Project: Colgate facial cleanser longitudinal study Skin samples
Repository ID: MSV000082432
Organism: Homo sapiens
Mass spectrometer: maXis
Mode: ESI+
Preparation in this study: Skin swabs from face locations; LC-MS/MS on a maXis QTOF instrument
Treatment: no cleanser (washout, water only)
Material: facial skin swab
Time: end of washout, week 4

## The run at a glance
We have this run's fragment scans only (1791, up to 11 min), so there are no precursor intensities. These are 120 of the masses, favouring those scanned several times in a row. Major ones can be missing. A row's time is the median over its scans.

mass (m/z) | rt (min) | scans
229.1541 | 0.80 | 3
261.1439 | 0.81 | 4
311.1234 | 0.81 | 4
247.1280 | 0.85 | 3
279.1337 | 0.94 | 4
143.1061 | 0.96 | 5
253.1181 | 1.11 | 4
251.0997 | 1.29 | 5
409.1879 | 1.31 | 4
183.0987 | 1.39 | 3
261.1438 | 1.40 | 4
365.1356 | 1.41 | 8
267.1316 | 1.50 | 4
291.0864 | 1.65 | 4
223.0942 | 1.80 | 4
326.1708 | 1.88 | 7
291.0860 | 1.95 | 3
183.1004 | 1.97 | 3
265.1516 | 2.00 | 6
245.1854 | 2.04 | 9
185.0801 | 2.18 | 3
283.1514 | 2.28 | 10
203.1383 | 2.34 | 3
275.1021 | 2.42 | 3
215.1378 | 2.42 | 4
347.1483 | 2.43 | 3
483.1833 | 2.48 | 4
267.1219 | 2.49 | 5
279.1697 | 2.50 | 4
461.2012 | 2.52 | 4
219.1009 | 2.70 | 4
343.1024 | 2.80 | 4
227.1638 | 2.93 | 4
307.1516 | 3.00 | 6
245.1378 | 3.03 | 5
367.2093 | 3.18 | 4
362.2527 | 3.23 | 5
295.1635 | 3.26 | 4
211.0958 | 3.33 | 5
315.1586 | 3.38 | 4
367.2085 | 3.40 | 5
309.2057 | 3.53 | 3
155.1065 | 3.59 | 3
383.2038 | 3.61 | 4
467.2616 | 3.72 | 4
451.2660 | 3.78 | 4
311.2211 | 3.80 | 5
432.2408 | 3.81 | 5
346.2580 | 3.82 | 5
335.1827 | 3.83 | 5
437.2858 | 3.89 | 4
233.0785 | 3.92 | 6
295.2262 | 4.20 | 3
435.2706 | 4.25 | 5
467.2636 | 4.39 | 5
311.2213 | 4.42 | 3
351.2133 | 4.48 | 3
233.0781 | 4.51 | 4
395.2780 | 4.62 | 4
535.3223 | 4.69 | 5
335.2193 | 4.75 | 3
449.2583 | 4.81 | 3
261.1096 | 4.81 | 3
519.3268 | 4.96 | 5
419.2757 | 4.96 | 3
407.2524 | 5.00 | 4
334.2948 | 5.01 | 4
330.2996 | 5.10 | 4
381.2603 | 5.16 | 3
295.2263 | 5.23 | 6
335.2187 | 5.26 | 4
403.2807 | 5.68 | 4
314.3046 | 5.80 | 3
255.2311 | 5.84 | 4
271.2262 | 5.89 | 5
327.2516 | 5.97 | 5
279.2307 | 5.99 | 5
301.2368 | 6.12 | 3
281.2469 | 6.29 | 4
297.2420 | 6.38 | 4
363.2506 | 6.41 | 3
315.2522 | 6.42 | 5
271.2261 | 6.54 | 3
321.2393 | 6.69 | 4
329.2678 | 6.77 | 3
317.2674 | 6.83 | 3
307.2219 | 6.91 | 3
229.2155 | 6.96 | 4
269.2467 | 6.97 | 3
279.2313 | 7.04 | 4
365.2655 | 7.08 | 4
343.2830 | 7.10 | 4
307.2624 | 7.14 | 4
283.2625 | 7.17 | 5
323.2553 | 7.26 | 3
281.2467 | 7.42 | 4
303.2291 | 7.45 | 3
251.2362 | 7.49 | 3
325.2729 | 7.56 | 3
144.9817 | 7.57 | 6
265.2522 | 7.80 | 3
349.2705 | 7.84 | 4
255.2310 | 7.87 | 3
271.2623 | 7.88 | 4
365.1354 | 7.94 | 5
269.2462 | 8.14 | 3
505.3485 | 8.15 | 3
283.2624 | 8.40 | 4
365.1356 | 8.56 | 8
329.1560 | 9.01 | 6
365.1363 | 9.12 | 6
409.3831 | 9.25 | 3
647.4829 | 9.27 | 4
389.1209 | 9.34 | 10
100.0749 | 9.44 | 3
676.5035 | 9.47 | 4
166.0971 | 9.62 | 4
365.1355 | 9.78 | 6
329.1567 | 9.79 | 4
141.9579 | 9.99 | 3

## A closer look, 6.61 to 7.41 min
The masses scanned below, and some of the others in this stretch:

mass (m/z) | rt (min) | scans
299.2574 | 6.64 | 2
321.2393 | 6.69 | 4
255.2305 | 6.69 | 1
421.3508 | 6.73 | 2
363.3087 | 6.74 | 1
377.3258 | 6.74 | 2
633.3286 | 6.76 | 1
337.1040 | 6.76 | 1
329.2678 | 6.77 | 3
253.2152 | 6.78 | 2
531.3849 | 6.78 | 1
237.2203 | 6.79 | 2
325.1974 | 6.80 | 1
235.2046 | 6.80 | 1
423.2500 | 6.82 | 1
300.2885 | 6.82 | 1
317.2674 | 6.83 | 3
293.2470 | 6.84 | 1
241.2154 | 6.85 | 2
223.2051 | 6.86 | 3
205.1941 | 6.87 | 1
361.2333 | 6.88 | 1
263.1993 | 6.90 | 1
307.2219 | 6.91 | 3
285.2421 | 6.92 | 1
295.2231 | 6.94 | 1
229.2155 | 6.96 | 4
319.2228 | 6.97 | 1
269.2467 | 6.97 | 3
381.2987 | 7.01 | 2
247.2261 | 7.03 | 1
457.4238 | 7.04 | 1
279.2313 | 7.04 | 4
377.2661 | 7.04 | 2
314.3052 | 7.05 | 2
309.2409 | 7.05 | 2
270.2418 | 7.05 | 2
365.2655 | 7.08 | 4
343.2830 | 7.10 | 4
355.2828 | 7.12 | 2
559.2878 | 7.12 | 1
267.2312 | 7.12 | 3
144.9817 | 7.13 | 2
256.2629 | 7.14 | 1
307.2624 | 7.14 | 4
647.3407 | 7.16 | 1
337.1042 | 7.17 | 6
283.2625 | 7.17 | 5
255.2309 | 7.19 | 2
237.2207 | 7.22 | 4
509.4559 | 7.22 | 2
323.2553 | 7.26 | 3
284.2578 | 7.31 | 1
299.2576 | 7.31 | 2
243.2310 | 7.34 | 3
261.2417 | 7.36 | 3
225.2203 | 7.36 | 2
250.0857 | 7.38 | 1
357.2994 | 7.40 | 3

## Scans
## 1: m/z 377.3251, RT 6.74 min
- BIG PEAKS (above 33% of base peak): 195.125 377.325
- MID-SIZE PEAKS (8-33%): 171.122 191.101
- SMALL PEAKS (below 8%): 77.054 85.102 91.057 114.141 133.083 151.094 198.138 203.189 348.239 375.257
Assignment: Ion C21H45O5+, likely [M+H]+ of C21H44O5; structure open.

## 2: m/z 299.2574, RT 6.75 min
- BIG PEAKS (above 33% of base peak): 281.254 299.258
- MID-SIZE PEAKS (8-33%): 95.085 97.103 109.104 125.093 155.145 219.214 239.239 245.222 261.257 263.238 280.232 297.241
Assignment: Ion formula C18H35O3+; adduct and structure open.

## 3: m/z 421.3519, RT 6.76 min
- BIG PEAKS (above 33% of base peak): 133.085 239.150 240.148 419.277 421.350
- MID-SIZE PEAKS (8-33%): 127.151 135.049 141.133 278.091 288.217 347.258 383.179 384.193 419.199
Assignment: Best ion formula, uncertain: C23H49O6+. A better scan would help confirm this. Some main peaks are unassigned, so the spectrum may be mixed.

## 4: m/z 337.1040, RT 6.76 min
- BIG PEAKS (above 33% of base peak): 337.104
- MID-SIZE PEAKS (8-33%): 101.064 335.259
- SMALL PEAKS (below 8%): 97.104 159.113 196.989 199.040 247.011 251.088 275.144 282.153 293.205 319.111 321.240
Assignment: Best ion formula, uncertain: C18H18NaO5+. This ion alone may not settle the call.

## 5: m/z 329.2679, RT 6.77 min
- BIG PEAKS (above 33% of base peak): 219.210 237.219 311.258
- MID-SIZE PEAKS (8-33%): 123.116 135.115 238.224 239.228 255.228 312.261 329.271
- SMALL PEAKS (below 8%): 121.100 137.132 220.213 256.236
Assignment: Likely the lipid MG 16:1 (C19H36O4, [M+H]+). Confidence 0.77.
Assigned peaks:
  123.116 C9H15+
  137.132 C10H17+
  219.210 C16H27+
  237.219 C16H29O+ loss of C3H8O3
  311.258 C19H35O3+ loss of H2O
  329.271 C19H37O4+ precursor

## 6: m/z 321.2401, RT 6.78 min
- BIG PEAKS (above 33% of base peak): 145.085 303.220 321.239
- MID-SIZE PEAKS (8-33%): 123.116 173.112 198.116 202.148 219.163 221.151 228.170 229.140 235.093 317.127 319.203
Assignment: Best ion formula, uncertain: C20H33O3+. A better scan would help confirm this.

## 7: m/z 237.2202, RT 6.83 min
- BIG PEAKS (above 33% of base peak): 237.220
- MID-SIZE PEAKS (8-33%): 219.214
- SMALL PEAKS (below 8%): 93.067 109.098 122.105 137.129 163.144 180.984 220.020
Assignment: Ion formula C16H29O+; adduct and structure open. A better scan would help confirm this.

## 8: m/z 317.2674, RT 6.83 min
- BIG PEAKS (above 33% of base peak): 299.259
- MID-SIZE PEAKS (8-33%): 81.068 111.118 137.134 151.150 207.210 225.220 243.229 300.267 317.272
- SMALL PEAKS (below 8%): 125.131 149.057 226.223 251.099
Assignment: Likely the lipid MG 15:0 (C18H36O4, [M+H]+). Confidence 0.77.
Assigned peaks:
  81.068 C6H9+
  111.118 C8H15+
  125.131 C9H17+
  207.210 C15H27+
  225.220 C15H29O+ loss of C3H8O3
  299.259 C18H35O3+ loss of H2O

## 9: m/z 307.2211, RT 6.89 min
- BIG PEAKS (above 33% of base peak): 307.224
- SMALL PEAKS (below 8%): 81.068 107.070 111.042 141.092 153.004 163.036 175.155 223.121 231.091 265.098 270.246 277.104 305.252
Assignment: Best ion formula, uncertain: C17H32NaO3+. This ion alone may not settle the call.

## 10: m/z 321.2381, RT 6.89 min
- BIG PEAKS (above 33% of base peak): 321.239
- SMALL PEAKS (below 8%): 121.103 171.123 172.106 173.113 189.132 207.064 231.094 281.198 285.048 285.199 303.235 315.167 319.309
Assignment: Ion formula C18H34NaO3+; adduct and structure open. This ion alone may not settle the call.

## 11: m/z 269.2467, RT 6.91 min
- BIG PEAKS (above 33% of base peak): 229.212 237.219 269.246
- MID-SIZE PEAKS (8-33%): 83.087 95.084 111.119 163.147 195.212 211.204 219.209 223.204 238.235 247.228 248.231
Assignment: Best ion formula, uncertain: C17H33O2+. Some main peaks are unassigned, so the spectrum may be mixed.

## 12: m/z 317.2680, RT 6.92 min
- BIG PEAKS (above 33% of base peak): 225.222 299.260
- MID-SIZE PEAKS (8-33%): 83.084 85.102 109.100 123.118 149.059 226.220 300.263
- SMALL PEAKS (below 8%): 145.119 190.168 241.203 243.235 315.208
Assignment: A weak lead: MG 15:0, C18H36O4, [M+H]+. A better scan would help confirm this. Confidence 0.53.
Assigned peaks:
  83.084 C6H11+
  85.102 C6H13+
  109.100 C8H13+
  225.222 C15H29O+ loss of C3H8O3
  299.260 C18H35O3+ loss of H2O

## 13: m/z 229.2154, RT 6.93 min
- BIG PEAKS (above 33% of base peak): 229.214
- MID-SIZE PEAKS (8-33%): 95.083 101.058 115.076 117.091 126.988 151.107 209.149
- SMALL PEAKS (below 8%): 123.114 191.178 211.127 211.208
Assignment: Best ion formula, uncertain: C14H29O2+.

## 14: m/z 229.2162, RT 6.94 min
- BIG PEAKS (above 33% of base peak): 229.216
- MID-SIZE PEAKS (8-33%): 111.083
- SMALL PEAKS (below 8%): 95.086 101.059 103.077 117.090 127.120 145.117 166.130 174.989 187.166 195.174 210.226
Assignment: Ion C14H29O2+, likely [M+H]+ of C14H28O2; structure open.

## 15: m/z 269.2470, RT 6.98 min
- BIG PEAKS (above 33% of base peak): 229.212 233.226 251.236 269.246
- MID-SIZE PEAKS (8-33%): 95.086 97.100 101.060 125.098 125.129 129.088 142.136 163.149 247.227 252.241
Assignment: Ion formula C17H33O2+; adduct and structure open.

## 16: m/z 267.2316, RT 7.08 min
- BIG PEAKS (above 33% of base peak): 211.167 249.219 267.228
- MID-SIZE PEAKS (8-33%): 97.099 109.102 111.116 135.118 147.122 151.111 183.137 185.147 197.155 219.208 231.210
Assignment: Ion formula C17H31O2+; adduct and structure open. Confidence 0.99.
Assigned peaks:
  109.102 C8H13+
  111.116 C8H15+
  135.118 C10H15+
  151.111 C10H15O+
  183.137 C11H19O2+ loss of C6H12
  197.155 C12H21O2+ loss of C5H10
  211.167 C13H23O2+ loss of C4H8
  231.210 C17H27+ loss of 2 H2O
  249.219 C17H29O+ loss of H2O

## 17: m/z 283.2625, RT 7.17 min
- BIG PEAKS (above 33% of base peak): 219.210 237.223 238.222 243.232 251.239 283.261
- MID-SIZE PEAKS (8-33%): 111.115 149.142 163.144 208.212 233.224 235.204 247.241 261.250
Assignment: Ion C18H35O2+, likely [M+H]+ of C18H34O2; structure open.

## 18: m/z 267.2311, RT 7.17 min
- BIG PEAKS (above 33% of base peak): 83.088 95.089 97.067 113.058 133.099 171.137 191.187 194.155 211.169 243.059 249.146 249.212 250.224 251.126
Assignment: Ion formula C17H31O2+; adduct and structure open. A better scan would help confirm this.

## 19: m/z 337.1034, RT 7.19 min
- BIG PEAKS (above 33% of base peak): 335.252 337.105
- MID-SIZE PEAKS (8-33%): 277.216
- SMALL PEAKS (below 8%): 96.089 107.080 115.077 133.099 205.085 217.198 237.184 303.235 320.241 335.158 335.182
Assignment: Ion formula C18H18NaO5+; adduct and structure open. This ion alone may not settle the call.

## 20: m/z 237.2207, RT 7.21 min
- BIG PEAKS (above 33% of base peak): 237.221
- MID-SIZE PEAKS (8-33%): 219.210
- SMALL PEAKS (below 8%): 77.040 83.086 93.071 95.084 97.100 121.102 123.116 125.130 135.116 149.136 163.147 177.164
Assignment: Ion C16H29O+, likely [M+H]+ of C16H28O; structure open. Confidence 0.85.
Possible structures for C16H28O [M+H]+ (probability):
  Ambroxide, CC1(C)CCCC2(C)C1CCC1(C)OCCC12 (0.06)
  CC(C)C1CCC(C)C2(C)CC3OC3(C)CC12 (0.04)
  none of these (0.90)
Assigned peaks:
  83.086 C6H11+
  93.071 C7H9+
  95.084 C7H11+
  97.100 C7H13+
  121.102 C9H13+
  123.116 C9H15+
  135.116 C10H15+
  163.147 C12H19+ loss of C4H10O
  177.164 C13H21+ loss of C3H8O
  219.210 C16H27+ loss of H2O
  237.221 C16H29O+ precursor

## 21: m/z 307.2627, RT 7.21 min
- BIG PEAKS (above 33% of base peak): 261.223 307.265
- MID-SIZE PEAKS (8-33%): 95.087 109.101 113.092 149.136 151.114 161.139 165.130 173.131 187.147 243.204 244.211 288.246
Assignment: Ion formula C20H35O2+; adduct and structure open.

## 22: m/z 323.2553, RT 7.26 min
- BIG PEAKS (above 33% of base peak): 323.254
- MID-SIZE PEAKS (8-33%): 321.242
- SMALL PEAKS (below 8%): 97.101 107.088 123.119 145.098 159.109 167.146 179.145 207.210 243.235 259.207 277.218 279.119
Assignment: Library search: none. Ranked ion formulas (unconfirmed): C20H35O3+ 0.50. Top candidate: [M+H]+ of C20H34O3. Assuming C20H35O3+: fragment formulas: 277.218 C18H29O2+, 259.207 C18H27O+, 207.210 C15H27+, 97.101 C7H13+.

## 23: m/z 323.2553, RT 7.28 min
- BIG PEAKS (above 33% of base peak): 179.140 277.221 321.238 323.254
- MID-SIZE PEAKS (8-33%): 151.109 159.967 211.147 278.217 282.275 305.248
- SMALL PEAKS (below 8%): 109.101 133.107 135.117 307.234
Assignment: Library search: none. Formula: undetermined. Fragments with one fitting formula: 135.117 C10H15+, 109.101 C8H13+.

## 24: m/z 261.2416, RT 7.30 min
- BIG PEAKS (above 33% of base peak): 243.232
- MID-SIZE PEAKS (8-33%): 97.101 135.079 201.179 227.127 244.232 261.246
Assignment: Best ion formula, uncertain: C15H33O3+. Confidence 0.72.
Assigned peaks:
  97.101 C7H13+
  243.232 C15H31O2+ loss of H2O

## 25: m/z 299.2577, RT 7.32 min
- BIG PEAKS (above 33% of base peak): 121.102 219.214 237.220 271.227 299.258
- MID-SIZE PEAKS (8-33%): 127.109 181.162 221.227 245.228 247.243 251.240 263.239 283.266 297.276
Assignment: Ion formula C18H35O3+; adduct and structure open.

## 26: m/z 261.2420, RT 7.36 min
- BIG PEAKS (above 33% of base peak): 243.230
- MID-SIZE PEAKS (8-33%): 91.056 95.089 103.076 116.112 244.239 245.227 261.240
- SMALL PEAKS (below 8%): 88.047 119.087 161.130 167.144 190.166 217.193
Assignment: Best ion formula, uncertain: C15H33O3+. A better scan would help confirm this. Confidence 0.71.
Assigned peaks:
  103.076 C5H11O2+
  243.230 C15H31O2+ loss of H2O
  261.240 C15H33O3+ precursor

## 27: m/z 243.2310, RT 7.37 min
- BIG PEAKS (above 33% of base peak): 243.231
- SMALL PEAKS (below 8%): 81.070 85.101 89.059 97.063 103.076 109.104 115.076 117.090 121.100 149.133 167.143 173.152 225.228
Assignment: Ion C15H31O2+, likely [M+H]+ of C15H30O2; structure open. Confidence 0.93.
Possible structures for C15H30O2 [M+H]+ (probability):
  Pentadecanoic acid, CCCCCCCCCCCCCCC(=O)O (0.21)
  Methyl tetradecanoate, CCCCCCCCCCCCCC(=O)OC (0.06)
  none of these (0.73)
Assigned peaks:
  81.070 C6H9+
  85.101 C6H13+
  103.076 C5H11O2+
  115.076 C6H11O2+
  117.090 C6H13O2+
  121.100 C9H13+
  173.152 C10H21O2+ loss of C5H10
  243.231 C15H31O2+ precursor

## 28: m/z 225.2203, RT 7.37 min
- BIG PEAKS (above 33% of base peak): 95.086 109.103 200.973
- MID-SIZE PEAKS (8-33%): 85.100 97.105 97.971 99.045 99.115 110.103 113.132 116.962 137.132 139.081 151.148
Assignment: Best ion formula, uncertain: C15H29O+. Some main peaks are unassigned, so the spectrum may be mixed.

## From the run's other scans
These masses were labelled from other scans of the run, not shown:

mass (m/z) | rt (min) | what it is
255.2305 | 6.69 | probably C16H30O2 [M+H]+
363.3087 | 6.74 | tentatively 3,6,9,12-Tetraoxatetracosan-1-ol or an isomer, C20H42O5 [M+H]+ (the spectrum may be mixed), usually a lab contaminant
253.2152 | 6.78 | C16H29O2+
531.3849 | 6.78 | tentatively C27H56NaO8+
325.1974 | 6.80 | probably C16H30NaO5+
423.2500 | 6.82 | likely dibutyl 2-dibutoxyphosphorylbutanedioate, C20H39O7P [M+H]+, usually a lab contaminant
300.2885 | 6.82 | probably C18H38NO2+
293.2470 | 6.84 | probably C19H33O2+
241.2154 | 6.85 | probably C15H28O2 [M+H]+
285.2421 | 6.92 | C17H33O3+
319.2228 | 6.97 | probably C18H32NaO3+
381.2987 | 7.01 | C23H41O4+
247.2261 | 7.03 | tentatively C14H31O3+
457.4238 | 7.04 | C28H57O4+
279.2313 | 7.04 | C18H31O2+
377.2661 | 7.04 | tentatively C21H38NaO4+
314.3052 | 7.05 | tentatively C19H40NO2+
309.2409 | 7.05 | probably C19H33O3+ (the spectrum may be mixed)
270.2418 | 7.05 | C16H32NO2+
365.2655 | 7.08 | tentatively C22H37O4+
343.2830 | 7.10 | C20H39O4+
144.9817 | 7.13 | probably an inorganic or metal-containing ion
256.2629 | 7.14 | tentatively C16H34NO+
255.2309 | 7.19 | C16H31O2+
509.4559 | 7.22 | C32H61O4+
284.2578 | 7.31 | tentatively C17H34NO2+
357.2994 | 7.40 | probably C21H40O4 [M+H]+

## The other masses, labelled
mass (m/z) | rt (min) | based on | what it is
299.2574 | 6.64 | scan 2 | probably C18H35O3+
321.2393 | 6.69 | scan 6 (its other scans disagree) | tentatively C20H33O3+
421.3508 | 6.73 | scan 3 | tentatively C23H49O6+ (the spectrum may be mixed)
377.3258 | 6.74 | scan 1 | probably C21H44O5 [M+H]+
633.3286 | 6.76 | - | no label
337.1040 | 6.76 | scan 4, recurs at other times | tentatively C18H18NaO5+ (perhaps background, or a peak's tail)
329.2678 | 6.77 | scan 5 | likely MG 16:1, C19H36O4 [M+H]+
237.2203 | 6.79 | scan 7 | probably C16H29O+
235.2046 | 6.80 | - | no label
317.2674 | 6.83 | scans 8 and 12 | likely MG 15:0, C18H36O4 [M+H]+
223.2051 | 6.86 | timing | probably [M+H-H2O]+ of the molecule that gives 241.2154 (C15H28O2)
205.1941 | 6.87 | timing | probably [M+H-2H2O]+ of the molecule that gives 241.2154 (C15H28O2)
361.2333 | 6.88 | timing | probably [M+2Na-H]+ of the molecule that gives 317.2674 (likely MG 15:0)
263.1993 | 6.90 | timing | probably [M+Na]+ of the molecule that gives 241.2154 (C15H28O2)
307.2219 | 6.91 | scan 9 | tentatively C17H32NaO3+
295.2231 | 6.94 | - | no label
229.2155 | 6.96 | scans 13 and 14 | probably C14H28O2 [M+H]+
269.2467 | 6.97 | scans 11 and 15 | tentatively C17H33O2+ (the spectrum may be mixed)
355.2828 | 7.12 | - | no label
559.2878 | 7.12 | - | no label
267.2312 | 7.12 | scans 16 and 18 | C17H31O2+
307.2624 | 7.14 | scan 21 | probably C20H35O2+
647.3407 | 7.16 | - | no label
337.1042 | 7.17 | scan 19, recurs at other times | probably C18H18NaO5+ (perhaps background, or a peak's tail)
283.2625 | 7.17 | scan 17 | probably C18H34O2 [M+H]+
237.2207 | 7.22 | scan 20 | probably C16H28O [M+H]+
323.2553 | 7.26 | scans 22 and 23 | no label
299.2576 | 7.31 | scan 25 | probably C18H35O3+
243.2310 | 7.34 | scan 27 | probably C15H30O2 [M+H]+
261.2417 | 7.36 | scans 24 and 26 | tentatively C15H33O3+
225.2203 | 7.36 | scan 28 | tentatively C15H29O+ (the spectrum may be mixed)
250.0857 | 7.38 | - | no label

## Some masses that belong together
- At 6.83 min, 2 masses probably come from one molecule, likely MG 15:0 (C18H36O4): 317.2674 [M+H]+ and 361.2333 [M+2Na-H]+.
- At 6.85 min, 4 masses probably come from one molecule, C15H28O2: 241.2154 [M+H]+, 263.1993 [M+Na]+, 223.2051 [M+H-H2O]+ and 205.1941 [M+H-2H2O]+.